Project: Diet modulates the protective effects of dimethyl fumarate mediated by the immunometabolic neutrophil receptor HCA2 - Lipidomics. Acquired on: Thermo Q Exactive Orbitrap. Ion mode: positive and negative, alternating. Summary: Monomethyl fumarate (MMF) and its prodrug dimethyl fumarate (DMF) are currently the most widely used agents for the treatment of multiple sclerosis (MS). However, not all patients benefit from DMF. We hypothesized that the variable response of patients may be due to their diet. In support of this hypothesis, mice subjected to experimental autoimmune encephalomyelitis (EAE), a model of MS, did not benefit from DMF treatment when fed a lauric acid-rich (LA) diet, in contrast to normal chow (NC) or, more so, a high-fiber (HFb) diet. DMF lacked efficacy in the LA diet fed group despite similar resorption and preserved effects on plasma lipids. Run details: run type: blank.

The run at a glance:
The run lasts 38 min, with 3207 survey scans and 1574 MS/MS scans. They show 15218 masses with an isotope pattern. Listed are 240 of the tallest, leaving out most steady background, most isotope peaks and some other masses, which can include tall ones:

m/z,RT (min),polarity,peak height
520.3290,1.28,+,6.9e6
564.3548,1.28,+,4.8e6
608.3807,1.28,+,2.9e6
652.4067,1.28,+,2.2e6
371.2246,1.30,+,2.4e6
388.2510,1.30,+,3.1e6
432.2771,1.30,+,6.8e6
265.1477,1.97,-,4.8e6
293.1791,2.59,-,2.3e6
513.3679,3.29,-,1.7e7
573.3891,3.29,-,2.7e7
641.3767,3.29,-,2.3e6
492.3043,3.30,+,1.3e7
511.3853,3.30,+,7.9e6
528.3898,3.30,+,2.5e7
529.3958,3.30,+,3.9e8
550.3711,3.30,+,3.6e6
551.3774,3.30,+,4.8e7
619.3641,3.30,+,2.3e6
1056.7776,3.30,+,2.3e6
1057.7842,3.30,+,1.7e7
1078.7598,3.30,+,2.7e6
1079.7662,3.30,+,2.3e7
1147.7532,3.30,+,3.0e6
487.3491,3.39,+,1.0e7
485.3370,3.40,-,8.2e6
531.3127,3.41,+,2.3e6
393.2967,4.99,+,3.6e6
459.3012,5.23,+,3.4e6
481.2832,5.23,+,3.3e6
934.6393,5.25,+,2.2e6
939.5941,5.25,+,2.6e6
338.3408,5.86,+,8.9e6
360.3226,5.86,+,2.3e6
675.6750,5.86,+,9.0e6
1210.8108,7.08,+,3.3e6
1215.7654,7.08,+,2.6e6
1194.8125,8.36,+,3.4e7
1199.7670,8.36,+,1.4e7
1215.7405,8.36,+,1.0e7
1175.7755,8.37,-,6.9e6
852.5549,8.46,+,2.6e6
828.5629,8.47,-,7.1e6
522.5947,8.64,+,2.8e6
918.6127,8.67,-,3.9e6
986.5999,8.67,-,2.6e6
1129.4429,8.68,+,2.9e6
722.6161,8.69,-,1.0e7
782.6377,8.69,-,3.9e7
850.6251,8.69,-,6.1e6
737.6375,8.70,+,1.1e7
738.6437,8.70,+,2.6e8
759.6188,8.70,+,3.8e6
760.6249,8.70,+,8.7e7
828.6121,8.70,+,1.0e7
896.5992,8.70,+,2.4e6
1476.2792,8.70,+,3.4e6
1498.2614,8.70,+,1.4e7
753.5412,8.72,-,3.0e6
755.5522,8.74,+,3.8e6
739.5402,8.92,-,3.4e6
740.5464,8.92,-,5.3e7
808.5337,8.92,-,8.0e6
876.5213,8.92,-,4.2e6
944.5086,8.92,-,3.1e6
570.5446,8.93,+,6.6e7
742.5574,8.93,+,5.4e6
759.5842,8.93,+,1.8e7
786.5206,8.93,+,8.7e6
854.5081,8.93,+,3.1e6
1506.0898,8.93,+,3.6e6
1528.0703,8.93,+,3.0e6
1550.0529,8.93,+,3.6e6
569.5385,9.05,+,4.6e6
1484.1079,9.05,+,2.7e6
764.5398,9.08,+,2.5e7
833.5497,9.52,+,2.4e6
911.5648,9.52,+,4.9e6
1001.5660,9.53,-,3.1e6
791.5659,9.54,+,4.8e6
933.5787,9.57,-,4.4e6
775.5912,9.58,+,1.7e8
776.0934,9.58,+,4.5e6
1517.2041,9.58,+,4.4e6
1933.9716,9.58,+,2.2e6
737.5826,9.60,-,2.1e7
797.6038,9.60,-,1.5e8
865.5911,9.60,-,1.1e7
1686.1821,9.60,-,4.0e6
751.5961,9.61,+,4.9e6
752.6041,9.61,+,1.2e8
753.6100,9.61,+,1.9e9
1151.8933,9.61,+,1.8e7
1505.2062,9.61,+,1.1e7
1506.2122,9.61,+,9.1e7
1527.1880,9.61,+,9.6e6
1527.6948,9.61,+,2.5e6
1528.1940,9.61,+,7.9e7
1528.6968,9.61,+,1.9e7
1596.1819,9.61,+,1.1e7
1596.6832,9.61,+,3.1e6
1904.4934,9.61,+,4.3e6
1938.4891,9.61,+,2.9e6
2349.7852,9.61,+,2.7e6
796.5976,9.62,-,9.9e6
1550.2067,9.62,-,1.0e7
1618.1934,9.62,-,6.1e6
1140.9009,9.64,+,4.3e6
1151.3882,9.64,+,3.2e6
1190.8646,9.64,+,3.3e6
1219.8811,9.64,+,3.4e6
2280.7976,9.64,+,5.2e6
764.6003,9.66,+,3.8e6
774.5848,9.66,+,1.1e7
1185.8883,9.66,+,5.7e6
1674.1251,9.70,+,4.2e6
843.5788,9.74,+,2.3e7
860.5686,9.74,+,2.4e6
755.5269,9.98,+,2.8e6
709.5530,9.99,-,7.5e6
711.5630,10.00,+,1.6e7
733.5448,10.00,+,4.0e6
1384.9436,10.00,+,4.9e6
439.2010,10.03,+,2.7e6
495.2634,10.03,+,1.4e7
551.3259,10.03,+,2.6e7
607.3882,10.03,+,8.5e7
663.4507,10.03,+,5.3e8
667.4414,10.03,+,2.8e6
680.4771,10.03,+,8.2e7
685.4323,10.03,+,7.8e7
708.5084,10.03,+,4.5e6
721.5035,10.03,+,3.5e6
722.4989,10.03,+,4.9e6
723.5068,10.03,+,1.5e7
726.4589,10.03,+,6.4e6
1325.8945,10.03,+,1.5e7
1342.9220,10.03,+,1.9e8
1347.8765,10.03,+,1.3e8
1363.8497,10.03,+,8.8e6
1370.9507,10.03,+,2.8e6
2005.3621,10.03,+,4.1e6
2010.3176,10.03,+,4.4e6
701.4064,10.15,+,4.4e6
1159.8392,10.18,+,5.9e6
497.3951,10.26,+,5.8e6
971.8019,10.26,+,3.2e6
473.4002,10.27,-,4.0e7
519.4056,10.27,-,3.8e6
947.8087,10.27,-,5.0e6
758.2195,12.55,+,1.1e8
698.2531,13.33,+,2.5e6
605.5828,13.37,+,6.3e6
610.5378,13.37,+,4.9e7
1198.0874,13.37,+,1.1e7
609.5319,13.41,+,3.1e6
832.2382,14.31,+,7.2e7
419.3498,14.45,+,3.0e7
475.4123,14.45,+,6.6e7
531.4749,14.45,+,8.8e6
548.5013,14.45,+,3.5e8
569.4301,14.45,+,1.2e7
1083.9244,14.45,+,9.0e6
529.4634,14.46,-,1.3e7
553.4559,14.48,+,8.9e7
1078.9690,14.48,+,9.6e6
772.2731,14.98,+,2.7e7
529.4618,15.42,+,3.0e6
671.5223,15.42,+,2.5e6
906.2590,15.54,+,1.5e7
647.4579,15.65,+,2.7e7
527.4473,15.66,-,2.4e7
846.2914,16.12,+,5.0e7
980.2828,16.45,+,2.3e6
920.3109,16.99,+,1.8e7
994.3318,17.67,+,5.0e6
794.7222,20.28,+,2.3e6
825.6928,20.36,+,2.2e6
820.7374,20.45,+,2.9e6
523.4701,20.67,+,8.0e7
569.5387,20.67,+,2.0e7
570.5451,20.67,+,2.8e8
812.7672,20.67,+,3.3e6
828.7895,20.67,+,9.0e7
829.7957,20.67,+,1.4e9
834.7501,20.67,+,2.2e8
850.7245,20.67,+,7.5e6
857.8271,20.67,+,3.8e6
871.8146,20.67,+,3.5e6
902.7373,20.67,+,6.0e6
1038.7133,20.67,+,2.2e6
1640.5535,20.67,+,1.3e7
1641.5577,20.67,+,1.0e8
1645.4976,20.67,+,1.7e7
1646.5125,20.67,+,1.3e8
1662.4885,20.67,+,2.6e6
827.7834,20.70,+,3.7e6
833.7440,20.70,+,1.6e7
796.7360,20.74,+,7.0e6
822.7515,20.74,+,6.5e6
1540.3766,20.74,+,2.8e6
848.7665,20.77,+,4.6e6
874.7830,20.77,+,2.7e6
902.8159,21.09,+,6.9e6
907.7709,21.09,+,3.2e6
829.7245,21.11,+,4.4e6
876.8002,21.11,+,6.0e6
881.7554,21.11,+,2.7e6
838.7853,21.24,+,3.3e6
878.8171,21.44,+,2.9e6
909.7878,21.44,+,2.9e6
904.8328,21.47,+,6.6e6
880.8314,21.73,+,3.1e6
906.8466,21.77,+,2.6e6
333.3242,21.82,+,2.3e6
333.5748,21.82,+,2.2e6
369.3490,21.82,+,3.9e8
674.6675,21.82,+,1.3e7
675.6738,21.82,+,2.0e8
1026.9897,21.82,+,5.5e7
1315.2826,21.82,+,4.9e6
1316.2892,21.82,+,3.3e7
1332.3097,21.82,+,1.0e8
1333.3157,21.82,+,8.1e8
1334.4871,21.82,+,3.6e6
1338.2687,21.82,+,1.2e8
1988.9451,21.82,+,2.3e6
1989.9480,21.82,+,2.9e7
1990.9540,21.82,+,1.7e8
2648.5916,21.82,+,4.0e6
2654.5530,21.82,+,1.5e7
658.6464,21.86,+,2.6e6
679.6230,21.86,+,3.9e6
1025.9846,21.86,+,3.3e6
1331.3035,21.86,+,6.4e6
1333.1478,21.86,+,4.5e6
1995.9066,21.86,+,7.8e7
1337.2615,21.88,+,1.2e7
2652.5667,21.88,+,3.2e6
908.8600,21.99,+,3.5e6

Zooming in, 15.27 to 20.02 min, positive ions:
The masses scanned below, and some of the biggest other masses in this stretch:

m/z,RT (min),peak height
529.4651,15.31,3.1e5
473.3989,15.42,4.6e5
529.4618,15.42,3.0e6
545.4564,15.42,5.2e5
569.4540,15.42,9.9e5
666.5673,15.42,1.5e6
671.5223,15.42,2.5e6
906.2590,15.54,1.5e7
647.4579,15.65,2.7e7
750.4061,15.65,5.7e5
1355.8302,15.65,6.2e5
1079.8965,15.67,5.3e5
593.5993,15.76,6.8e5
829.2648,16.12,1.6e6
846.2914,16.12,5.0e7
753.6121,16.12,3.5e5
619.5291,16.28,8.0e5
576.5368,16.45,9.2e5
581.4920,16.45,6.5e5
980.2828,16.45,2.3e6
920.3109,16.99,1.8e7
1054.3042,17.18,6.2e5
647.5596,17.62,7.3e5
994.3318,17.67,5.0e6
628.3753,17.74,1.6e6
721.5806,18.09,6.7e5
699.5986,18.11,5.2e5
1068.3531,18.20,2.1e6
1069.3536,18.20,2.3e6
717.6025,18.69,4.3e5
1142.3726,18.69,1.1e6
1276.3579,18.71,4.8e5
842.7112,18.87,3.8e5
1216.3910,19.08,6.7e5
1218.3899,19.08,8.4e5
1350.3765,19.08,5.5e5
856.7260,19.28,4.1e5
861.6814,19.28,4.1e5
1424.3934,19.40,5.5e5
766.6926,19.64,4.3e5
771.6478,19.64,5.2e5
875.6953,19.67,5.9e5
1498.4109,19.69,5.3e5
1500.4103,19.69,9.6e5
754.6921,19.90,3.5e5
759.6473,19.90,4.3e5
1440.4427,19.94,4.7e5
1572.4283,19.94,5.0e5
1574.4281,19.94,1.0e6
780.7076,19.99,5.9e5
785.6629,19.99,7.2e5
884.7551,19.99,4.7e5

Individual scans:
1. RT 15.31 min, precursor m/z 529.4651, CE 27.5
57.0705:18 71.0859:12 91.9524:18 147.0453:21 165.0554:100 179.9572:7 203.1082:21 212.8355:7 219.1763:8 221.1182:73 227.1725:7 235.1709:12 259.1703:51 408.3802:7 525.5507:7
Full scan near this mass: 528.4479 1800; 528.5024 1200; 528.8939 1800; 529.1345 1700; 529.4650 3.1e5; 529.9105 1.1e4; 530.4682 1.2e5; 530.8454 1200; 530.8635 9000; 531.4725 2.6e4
Tentatively CCCCCCCCCCCCCCCCCCOC(=O)C=Cc1cc(C(C)(C)C)c(O)c(C(C)(C)C)c1 or a related isomer (C35H60O3, [M+H]+). Confidence 0.68.
Assigned peaks: m/z 57.0705 C4H9+ | m/z 71.0859 C5H11+ | m/z 147.0453 C9H7O2+ | m/z 165.0554 C9H9O3+ | m/z 203.1082 C13H15O2+ | m/z 219.1763 C15H23O+ | m/z 221.1182 C13H17O3+ | m/z 235.1709 C15H23O2+ | m/z 259.1703 C17H23O2+

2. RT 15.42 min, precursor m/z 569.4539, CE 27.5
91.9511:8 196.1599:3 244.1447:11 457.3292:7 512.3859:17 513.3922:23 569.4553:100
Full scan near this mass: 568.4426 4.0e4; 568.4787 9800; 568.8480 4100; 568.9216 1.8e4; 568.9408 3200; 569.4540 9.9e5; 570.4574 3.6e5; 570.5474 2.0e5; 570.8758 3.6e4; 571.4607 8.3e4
Best ion formula, uncertain: C35H62NaO4+. Confidence 0.54.
Assigned peaks: m/z 457.3292 C27H46NaO4+ | m/z 513.3922 C31H54NaO4+ loss of C4H8 | m/z 569.4553 C35H62NaO4+ precursor

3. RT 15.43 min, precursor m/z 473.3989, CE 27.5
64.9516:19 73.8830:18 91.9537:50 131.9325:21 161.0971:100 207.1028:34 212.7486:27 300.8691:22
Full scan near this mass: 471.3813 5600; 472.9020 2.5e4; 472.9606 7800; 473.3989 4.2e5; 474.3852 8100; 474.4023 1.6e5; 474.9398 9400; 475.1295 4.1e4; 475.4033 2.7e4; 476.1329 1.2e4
Composition C31H53O3+; not identified further. A better scan would help confirm this. Much of the strong signal is not assigned to this ion.

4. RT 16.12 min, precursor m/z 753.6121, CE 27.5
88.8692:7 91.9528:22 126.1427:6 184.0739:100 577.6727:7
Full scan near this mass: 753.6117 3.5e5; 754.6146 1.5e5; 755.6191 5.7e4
Tentative formulas, best first: C45H86O6P+, score 0.12. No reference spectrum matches.

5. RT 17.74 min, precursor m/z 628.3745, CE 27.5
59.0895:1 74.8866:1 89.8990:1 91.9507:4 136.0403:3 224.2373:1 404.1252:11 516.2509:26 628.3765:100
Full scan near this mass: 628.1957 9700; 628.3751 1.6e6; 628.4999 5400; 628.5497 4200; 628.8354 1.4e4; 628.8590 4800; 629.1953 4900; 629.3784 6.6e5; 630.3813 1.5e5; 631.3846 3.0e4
C38H49N3O5, seen as [M+H]+; assigned to Bemotrizinol, CCCCC(CC)COc1ccc(-c2nc(-c3ccc(OC)cc3)nc(-c3ccc(OCC(CC)CCCC)cc3O)n2)c(O)c1. Confidence 0.90. Likely class: Phenol ethers.
Assigned peaks: m/z 136.0403 C7H6NO2+ | m/z 224.2373 C15H30N+ | m/z 404.1252 C22H18N3O5+ | m/z 516.2509 C30H34N3O5+ | m/z 628.3765 C38H50N3O5+ precursor
Chance of each structure for C38H49N3O5 [M+H]+: Bemotrizinol, CCCCC(CC)COc1ccc(-c2nc(-c3ccc(OC)cc3)nc(-c3ccc(OCC(CC)CCCC)cc3O)n2)c(O)c1: 0.90 | something else: 0.10

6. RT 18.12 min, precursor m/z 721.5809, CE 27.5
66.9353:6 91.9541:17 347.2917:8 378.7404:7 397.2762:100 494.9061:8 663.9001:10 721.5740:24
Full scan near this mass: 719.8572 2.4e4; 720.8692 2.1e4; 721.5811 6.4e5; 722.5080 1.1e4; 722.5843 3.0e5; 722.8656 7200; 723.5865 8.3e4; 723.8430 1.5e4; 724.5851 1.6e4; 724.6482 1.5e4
Ion C42H82NaO5S+, likely [M+Na]+ of C42H82O5S; structure open. This ion alone may not settle the call. Confidence 0.82.

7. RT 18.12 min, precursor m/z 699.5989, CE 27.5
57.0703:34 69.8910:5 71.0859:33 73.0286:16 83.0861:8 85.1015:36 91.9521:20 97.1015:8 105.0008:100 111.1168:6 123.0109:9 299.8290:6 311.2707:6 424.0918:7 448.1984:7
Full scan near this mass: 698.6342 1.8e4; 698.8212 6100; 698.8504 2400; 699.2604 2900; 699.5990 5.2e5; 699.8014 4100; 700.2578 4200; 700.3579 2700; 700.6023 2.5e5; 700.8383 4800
Comes out with scan 6, and together they fit one molecule, C42H82O5S, as [M+Na]+ there and [M+H]+ here. The ion is then C42H83O5S+.
Assigned peaks: m/z 57.0703 C4H9+ | m/z 71.0859 C5H11+ | m/z 73.0286 C3H5O2+ | m/z 83.0861 C6H11+ | m/z 85.1015 C6H13+ | m/z 97.1015 C7H13+ | m/z 105.0008 C3H5O2S+ | m/z 111.1168 C8H15+ | m/z 123.0109 C3H7O3S+ | m/z 311.2707 C23H35+

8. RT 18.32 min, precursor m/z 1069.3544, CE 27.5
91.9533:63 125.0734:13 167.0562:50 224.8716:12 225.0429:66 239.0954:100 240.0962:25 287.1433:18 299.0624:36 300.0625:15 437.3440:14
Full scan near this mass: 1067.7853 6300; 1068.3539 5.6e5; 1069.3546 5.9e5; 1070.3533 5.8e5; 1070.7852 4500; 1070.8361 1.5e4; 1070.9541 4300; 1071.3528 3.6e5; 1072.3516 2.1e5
Reads as siloxane background ion. Confidence 0.95.

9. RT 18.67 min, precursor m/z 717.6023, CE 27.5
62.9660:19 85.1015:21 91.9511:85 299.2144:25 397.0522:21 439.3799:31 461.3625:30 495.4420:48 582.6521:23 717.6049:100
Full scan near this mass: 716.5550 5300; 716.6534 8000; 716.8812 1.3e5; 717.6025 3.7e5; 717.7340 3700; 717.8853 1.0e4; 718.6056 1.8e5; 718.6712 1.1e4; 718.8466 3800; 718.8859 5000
Composition C43H82NaO6+; not identified further. This ion alone may not settle the call.

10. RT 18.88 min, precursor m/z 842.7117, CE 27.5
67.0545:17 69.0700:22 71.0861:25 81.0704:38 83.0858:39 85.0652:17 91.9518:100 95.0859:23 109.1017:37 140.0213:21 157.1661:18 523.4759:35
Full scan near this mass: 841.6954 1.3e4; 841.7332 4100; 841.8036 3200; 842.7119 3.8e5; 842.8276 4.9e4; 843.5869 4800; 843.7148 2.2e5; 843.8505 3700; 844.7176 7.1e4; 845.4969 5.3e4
Best ion formula, uncertain: C53H94NO6+. What was isolated is the M+2 isotope of that ion. Confidence 0.52.

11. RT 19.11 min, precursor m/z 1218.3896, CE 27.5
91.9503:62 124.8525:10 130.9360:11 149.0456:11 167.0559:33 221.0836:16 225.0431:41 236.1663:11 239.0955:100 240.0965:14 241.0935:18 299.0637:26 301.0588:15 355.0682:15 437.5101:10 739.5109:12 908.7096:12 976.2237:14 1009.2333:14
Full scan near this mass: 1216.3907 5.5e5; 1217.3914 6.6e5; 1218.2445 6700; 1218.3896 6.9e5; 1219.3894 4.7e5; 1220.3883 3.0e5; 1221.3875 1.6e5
Reads as siloxane background ion. Confidence 0.95.

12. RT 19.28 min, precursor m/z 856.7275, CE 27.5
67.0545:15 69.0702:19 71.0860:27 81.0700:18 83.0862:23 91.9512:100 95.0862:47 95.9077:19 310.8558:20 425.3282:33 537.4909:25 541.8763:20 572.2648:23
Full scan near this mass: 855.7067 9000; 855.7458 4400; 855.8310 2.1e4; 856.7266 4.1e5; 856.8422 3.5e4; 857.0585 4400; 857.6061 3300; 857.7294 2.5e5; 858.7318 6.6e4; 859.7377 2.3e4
No confident formula. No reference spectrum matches.

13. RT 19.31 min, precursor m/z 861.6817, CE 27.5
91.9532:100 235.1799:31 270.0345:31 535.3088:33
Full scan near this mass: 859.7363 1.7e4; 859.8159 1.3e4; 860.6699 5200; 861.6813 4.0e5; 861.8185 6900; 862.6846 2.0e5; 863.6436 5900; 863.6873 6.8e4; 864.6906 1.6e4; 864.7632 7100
Best ion formula, uncertain: C54H94NaO6+. This ion alone may not settle the call. Much of the strong signal is not assigned to this ion.

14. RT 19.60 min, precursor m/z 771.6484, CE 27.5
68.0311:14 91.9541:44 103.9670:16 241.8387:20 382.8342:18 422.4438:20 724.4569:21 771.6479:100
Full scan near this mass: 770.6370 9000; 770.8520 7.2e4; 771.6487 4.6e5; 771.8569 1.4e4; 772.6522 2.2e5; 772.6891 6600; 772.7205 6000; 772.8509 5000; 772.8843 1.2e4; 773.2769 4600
Composition C47H88NaO6+; not identified further. This ion alone may not settle the call. Much of the strong signal is not assigned to this ion.

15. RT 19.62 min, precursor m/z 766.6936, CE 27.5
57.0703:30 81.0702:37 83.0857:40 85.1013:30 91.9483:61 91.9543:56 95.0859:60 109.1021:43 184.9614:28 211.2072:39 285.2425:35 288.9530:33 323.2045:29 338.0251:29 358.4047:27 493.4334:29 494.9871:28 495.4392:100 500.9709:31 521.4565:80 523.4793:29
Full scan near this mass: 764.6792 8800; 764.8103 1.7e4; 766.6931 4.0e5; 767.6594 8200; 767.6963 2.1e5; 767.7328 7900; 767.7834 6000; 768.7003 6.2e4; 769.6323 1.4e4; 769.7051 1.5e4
Composition C47H92NO6+; not identified further. Confidence 1.00.
Assigned peaks: m/z 57.0703 C4H9+ | m/z 81.0702 C6H9+ | m/z 83.0857 C6H11+ | m/z 85.1013 C6H13+ | m/z 95.0859 C7H11+ | m/z 109.1021 C8H13+ | m/z 211.2072 C14H27O+ | m/z 285.2425 C17H33O3+ | m/z 495.4392 C31H59O4+ | m/z 521.4565 C33H61O4+ | m/z 523.4793 C33H63O4+

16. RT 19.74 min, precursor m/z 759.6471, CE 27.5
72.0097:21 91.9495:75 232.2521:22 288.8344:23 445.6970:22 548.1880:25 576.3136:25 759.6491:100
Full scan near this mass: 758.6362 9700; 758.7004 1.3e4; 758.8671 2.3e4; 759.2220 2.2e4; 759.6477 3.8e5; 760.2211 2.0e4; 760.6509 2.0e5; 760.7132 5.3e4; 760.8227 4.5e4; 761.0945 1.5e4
Composition C46H88NaO6+; not identified further. This ion alone may not settle the call. Much of the strong signal is not assigned to this ion.

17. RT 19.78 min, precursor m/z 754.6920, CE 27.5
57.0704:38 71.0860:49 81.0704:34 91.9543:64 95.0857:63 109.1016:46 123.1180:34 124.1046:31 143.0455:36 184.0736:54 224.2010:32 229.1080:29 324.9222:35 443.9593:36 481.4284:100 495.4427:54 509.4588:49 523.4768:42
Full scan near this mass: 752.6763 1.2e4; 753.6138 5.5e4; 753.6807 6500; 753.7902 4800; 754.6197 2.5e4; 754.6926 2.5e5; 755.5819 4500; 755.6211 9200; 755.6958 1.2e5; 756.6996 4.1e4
Level 4: C46H92NO6+.
Assigned peaks: m/z 57.0704 C4H9+ | m/z 71.0860 C5H11+ | m/z 81.0704 C6H9+ | m/z 95.0857 C7H11+ | m/z 109.1016 C8H13+ | m/z 123.1180 C9H15+ | m/z 224.2010 C14H26NO+ | m/z 229.1080 C11H17O5+ | m/z 481.4284 C30H57O4+ | m/z 495.4427 C31H59O4+ | m/z 509.4588 C32H61O4+ | m/z 523.4768 C33H63O4+

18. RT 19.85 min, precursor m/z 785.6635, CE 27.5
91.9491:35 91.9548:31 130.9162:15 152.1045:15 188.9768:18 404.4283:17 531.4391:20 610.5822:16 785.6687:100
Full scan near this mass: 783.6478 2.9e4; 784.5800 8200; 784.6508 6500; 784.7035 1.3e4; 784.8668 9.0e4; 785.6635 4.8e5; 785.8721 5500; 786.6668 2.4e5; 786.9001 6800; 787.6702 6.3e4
Best ion formula, uncertain: C48H90NaO6+. This ion alone may not settle the call.

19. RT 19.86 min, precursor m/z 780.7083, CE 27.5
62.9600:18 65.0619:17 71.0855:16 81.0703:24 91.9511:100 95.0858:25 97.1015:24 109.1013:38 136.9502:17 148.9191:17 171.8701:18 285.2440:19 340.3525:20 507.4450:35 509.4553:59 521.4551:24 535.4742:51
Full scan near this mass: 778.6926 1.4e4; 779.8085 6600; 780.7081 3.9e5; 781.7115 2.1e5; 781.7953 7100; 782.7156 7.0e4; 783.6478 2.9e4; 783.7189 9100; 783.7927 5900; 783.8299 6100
[M+NH4]+ of TG 45:1, C48H90O6 (rule-based lipid annotation).
Assigned peaks: m/z 71.0855 C5H11+ | m/z 81.0703 C6H9+ | m/z 95.0858 C7H11+ | m/z 97.1015 C7H13+ | m/z 109.1013 C8H13+ | m/z 285.2440 C17H33O3+ | m/z 507.4450 C32H59O4+ | m/z 509.4553 C32H61O4+ | m/z 521.4551 C33H61O4+ | m/z 535.4742 C34H63O4+

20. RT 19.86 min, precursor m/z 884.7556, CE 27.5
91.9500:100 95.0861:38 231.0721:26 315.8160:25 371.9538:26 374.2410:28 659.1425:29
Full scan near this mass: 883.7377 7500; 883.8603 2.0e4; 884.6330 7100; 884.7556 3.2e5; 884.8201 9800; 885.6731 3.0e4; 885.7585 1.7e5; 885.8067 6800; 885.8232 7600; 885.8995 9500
Best ion formula, uncertain: C56H100NO6+. What was isolated is the M+2 isotope of that ion.

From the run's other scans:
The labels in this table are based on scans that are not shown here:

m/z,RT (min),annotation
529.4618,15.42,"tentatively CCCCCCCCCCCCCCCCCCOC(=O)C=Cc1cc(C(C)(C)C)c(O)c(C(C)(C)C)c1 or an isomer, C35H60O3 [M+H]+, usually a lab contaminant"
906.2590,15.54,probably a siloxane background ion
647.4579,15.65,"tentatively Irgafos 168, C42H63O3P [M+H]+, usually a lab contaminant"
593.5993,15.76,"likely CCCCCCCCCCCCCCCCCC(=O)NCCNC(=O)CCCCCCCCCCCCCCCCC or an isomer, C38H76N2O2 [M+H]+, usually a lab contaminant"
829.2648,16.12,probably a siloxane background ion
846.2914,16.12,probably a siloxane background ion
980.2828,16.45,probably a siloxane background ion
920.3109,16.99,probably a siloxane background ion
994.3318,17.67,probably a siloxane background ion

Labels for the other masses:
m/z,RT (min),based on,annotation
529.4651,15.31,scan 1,"tentatively CCCCCCCCCCCCCCCCCCOC(=O)C=Cc1cc(C(C)(C)C)c(O)c(C(C)(C)C)c1 or an isomer, C35H60O3 [M+H]+, usually a lab contaminant"
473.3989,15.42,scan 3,probably C31H53O3+ (the spectrum may be mixed)
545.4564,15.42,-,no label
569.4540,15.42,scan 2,tentatively C35H62NaO4+
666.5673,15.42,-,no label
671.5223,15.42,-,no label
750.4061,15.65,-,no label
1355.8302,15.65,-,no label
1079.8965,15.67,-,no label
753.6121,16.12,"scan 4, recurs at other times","no label (perhaps background, or a peak's tail)"
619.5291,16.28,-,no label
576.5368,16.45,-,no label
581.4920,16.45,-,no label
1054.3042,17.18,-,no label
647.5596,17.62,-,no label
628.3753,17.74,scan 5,"Bemotrizinol, C38H49N3O5 [M+H]+, usually a lab contaminant"
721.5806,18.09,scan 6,probably C42H82O5S [M+Na]+
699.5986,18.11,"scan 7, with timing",probably [M+H]+ of the molecule that gives 721.5806 (C42H82O5S)
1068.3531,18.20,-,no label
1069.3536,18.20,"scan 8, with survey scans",probably an isotope peak of 1068.3531
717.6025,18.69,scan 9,probably C43H82NaO6+
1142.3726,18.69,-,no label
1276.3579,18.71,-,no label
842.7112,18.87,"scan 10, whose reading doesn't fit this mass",no label
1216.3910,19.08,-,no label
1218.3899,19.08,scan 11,probably a siloxane background ion
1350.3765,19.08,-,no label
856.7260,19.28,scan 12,no label
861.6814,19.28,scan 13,tentatively C54H94NaO6+ (the spectrum may be mixed)
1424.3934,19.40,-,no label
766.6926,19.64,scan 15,C47H92NO6+
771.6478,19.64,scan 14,probably C47H88NaO6+ (the spectrum may be mixed)
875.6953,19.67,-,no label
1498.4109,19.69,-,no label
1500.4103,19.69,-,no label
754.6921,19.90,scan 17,C46H92NO6+
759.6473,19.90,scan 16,probably C46H88NaO6+ (the spectrum may be mixed)
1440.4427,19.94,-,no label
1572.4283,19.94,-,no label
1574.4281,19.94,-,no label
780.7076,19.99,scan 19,"TG 45:1, C48H90O6 [M+NH4]+"
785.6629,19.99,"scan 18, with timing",probably [M+Na]+ of the molecule that gives 780.7076 (TG 45:1)
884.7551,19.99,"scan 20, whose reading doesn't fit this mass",no label

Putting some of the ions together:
- At 18.09 min, 2 masses probably come from one molecule, C42H82O5S: 721.5806 [M+Na]+ and 699.5986 [M+H]+.
- At 19.99 min, 2 masses probably come from one molecule, TG 45:1 (C48H90O6): 780.7076 [M+NH4]+ and 785.6629 [M+Na]+.